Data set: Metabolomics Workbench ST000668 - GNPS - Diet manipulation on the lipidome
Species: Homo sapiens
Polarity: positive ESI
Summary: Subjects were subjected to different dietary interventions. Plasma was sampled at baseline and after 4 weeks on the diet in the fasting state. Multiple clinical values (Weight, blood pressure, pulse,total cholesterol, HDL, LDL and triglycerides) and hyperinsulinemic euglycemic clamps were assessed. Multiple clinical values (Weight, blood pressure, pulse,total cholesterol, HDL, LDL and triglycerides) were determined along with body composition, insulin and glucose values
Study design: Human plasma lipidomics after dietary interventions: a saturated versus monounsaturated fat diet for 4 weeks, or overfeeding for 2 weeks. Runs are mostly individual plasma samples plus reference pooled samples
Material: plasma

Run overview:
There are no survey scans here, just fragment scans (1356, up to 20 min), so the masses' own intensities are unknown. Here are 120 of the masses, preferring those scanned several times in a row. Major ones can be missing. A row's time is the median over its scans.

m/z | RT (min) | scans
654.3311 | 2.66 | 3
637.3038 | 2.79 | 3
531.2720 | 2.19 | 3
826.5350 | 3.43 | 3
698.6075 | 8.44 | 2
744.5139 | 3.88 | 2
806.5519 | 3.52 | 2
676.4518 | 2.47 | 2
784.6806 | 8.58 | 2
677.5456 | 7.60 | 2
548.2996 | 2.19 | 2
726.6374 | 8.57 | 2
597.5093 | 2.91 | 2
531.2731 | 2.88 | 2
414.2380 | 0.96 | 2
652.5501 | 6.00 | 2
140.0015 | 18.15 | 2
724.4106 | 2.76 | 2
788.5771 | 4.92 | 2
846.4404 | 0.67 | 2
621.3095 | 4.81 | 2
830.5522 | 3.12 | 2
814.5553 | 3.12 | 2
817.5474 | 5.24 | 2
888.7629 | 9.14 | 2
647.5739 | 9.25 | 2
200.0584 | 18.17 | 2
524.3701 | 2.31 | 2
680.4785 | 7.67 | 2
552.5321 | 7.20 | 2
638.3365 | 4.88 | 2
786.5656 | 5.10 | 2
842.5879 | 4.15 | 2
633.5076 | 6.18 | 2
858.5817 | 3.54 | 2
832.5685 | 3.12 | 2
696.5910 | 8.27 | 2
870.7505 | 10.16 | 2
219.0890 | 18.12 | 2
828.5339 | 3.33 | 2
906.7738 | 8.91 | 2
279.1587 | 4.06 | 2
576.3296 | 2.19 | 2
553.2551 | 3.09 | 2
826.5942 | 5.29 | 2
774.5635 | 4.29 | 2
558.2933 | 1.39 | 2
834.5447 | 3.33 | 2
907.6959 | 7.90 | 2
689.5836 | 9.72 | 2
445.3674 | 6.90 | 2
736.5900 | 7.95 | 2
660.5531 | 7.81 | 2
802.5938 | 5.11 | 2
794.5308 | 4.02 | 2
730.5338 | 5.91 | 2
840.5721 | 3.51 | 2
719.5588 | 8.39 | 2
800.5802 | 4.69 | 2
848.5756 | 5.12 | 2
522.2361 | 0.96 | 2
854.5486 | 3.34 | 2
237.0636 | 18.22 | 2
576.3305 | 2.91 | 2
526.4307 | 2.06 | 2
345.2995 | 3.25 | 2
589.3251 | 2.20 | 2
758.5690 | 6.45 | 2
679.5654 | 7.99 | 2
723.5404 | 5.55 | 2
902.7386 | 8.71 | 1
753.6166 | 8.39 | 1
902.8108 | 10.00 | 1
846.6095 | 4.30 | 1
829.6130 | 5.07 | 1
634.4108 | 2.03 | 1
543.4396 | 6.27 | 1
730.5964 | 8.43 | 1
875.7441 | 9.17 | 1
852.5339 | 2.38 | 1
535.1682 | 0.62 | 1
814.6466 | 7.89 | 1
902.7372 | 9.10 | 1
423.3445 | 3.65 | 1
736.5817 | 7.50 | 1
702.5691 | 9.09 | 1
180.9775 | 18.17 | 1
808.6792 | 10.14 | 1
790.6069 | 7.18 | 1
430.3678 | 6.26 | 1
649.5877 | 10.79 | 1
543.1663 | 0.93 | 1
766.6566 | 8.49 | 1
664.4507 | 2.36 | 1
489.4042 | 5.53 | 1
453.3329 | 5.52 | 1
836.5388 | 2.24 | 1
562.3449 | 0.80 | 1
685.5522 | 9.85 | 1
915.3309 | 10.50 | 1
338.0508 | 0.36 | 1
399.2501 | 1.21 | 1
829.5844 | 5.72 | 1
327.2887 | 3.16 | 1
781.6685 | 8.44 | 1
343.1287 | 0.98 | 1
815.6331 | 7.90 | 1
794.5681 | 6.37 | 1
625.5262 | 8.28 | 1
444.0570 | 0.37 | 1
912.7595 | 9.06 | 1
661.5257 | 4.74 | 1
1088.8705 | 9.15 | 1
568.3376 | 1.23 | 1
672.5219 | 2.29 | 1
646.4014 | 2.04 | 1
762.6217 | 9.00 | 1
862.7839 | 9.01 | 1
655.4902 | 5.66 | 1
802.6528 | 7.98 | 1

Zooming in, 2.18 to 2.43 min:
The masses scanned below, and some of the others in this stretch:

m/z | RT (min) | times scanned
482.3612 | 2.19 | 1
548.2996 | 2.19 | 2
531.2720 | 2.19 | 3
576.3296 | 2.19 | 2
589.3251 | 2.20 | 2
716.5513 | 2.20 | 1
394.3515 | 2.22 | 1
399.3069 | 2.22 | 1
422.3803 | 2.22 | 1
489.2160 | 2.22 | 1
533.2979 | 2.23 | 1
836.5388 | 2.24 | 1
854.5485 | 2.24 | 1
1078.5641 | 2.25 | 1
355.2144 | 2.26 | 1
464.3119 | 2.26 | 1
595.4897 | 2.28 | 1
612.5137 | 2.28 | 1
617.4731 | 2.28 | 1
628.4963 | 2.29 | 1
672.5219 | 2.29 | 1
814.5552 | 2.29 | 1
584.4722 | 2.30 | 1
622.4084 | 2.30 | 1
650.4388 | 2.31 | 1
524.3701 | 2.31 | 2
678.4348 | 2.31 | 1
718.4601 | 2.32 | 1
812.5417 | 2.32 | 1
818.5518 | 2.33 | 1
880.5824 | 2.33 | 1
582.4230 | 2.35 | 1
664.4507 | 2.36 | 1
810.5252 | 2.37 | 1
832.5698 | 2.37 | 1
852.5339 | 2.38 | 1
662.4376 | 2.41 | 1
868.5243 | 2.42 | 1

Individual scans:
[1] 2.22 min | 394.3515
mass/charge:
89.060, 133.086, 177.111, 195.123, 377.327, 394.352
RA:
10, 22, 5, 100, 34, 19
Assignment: C21H48NO5+; most likely C21H44O5 as [M+NH4]+. No structure assigned. Estimated probability 0.95.
Possible structures for C21H44O5 [M+NH4]+ (probability): 2-[2-[2-(2-tridecoxyethoxy)ethoxy]ethoxy]ethanol, CCCCCCCCCCCCCOCCOCCOCCOCCO, p=26% | 2-[2-[2-[2-(11-methyldodecoxy)ethoxy]ethoxy]ethoxy]ethanol, CC(C)CCCCCCCCCCOCCOCCOCCOCCO, p=3% | something else, p=71%
Annotated peaks: 394.352 C21H48NO5+ precursor | 377.327 C21H45O5+ loss of NH3 | 195.123 C8H19O5+

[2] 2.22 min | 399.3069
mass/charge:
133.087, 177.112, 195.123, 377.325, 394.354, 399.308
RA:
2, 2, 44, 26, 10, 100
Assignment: Appears at about the same time as scan 1, and together they fit one molecule, C21H44O5, as [M+NH4]+ there and [M+Na]+ here. So this ion is probably C21H44NaO5+.
Annotated peaks: 399.308 C21H44NaO5+ precursor | 195.123 C8H19O5+

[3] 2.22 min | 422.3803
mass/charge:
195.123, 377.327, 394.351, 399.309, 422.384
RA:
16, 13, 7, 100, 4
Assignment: Best ion formula, uncertain: C23H52NO5+. This scan alone may not settle the call. Some main peaks are unassigned, so the spectrum may be mixed.

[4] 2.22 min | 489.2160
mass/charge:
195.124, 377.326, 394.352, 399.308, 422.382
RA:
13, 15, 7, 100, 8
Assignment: Best ion formula, uncertain: C23H39O7P2+. This ion alone may not settle the call. Some main peaks are unassigned, so the spectrum may be mixed.

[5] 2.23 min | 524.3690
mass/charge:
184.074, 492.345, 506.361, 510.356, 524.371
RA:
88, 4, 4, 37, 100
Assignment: Ion formula C26H55NO7P+; adduct and structure open. Estimated probability 1.00.
Annotated peaks: 524.371 C26H55NO7P+ precursor | 510.356 C25H53NO7P+ loss of CH2 | 506.361 C26H53NO6P+ loss of H2O | 492.345 C25H51NO6P+ loss of CH4O

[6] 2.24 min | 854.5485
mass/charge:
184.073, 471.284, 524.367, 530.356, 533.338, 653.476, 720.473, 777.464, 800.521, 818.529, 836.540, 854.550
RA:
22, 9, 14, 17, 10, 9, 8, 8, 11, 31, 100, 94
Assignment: Best ion formula, uncertain: C46H81NO11P+. Estimated probability 0.58.
Annotated peaks: 854.550 C46H81NO11P+ precursor | 836.540 C46H79NO10P+ loss of H2O | 818.529 C46H77NO9P+ loss of 2 H2O | 800.521 C46H75NO8P+ loss of 3 H2O | 720.473 C44H67NO5P+ | 533.338 C31H50O5P+ | 524.367 C30H52O7+• | 471.284 C25H44O6P+

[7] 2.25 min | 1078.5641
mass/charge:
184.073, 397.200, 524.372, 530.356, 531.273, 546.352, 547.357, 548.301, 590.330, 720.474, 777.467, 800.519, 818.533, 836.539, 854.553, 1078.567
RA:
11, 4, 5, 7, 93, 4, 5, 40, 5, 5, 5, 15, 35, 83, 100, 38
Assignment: Best ion formula, uncertain: C66H80NO12+. This ion alone may not settle the call.

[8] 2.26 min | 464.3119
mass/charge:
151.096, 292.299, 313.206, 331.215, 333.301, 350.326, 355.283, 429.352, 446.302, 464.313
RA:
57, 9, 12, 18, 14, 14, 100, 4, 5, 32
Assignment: Formula candidates: C25H42N3O5+ 0.12. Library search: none.

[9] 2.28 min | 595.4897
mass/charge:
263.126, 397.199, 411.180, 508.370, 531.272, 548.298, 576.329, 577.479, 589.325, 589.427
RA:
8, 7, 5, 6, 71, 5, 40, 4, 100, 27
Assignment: Best ion formula, uncertain: C36H67O6+. This ion alone may not settle the call. Some main peaks are unassigned, so the spectrum may be mixed.

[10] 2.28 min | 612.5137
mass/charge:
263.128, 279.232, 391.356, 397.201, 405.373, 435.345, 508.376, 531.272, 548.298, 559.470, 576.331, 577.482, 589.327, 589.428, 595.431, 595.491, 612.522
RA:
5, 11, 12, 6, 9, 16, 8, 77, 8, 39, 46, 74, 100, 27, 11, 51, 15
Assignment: C36H70NO6+; most likely C36H66O6 as [M+NH4]+. No structure assigned. Some main peaks are unassigned, so the spectrum may be mixed.

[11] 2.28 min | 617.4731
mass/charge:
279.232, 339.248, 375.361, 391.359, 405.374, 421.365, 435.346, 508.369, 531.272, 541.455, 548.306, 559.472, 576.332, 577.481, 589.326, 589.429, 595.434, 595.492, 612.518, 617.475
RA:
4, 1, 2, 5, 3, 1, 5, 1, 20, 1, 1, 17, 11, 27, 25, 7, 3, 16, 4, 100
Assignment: Best ion formula, uncertain: C36H66NaO6+. This ion alone may not settle the call.

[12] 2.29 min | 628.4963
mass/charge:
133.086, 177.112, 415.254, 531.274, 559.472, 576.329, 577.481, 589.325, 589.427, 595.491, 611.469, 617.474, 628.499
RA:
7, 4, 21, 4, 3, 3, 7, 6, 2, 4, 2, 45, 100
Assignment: C32H70NO10+; most likely C32H66O10 as [M+NH4]+. No structure assigned.

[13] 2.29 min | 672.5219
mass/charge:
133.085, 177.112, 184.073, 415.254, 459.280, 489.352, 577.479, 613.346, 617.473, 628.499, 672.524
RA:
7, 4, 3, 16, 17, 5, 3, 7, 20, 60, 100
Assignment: Ion formula C34H74NO11+; adduct and structure open. This scan alone may not settle the call.

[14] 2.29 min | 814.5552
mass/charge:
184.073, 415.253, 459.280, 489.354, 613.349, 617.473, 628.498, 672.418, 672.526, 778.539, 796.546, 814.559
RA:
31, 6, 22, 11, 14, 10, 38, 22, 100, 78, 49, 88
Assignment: Lipid PS 36:0 (C42H82NO10P, [M+Na]+); chains and positions are not fixed. Estimated probability 0.99.
Annotated peaks: 814.559 C42H82NNaO10P+ precursor | 796.546 C42H80NNaO9P+ loss of H2O | 672.526 C36H76NNaO6P+ | 672.418 C33H64NNaO9P+ | 628.498 C40H69O3P+• | 617.473 C36H66NaO6+ | 613.349 C30H55NaO9P+ | 489.354 C28H50NaO5+

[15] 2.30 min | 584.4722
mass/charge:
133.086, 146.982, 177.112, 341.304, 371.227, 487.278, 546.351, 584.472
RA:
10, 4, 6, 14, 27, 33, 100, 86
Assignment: Ion formula C30H66NO9+; adduct and structure open. This scan alone may not settle the call. Some main peaks are unassigned, so the spectrum may be mixed.

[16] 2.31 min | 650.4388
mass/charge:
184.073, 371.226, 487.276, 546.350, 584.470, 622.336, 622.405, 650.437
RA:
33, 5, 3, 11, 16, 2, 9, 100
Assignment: Probably PS O-27:1, C33H64NO9P, as [M+H]+. Estimated probability 0.83.
Annotated peaks: 650.437 C33H65NO9P+ precursor | 622.405 C31H61NO9P+ loss of C2H4

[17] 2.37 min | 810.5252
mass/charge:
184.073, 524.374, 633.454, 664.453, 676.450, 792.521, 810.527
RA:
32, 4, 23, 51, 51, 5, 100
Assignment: Best ion formula, uncertain: C44H77NO10P+. Estimated probability 0.71.
Annotated peaks: 810.527 C44H77NO10P+ precursor | 792.521 C44H75NO9P+ loss of H2O | 524.374 C33H50NO4+

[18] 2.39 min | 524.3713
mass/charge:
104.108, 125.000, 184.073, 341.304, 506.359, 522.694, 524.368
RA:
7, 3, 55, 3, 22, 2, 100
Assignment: LPC 18:0, C26H54NO7P, [M+H]+; lysophosphatidylcholine by its class-specific fragments. The spectrum gives chain length, not branching or attachment site.
Annotated peaks: 524.368 C26H55NO7P+ precursor | 506.359 C26H53NO6P+ loss of H2O | 341.304 C21H41O3+ | 125.000 C2H6O4P+

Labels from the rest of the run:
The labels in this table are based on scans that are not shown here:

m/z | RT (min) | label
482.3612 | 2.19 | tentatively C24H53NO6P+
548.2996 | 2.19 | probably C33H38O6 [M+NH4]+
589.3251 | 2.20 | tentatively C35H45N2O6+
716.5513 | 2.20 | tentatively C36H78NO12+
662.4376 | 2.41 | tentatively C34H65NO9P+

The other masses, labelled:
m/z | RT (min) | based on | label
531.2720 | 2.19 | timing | probably [M+H]+ of the molecule that gives 548.2996 (C33H38O6)
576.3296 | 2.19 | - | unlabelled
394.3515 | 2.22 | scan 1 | probably C21H44O5 [M+NH4]+
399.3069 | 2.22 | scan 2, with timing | probably [M+Na]+ of the molecule that gives 394.3515 (C21H44O5)
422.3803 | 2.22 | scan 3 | tentatively C23H52NO5+ (the spectrum may be mixed)
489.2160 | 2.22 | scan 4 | tentatively C23H39O7P2+ (the spectrum may be mixed)
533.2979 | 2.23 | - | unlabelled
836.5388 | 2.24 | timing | probably [M+2Na-H]+ of the molecule that gives 814.5552 (PS 36:0)
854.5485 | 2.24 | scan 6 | tentatively C46H81NO11P+
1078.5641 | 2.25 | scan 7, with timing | probably [2M+NH4]+ of the molecule that gives 548.2996 (C33H38O6)
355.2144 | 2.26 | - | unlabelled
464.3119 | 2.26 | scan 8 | unlabelled
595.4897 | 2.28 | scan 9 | tentatively C36H67O6+ (the spectrum may be mixed)
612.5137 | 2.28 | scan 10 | probably C36H66O6 [M+NH4]+ (the spectrum may be mixed)
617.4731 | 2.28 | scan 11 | tentatively C36H66NaO6+
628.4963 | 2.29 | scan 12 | probably C32H66O10 [M+NH4]+, in a PEG-type series, so probably a contaminant
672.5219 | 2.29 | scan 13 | probably C34H74NO11+, in a PEG-type series, so probably a contaminant
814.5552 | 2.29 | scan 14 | PS 36:0, C42H82NO10P [M+Na]+
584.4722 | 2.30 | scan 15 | probably C30H66NO9+ (the spectrum may be mixed), in a PEG-type series, so probably a contaminant
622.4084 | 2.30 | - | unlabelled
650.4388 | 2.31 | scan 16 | likely PS O-27:1, C33H64NO9P [M+H]+
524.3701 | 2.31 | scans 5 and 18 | LPC 18:0, C26H54NO7P [M+H]+
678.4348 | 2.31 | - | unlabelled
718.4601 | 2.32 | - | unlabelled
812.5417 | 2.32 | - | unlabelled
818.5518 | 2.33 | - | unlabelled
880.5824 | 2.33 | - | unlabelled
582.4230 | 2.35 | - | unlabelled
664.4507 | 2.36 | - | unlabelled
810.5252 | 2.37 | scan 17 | tentatively C44H77NO10P+
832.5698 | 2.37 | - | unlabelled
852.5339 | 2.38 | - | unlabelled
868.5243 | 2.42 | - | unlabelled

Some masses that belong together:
- At 2.19 min, 3 masses probably come from one molecule, C33H38O6: 548.2996 [M+NH4]+, 531.2720 [M+H]+ and 1078.5641 [2M+NH4]+.
- At 2.22 min, 2 masses probably come from one molecule, C21H44O5: 394.3515 [M+NH4]+ and 399.3069 [M+Na]+.
- At 2.29 min, 2 masses probably come from one molecule, PS 36:0 (C42H82NO10P): 814.5552 [M+Na]+ and 836.5388 [M+2Na-H]+.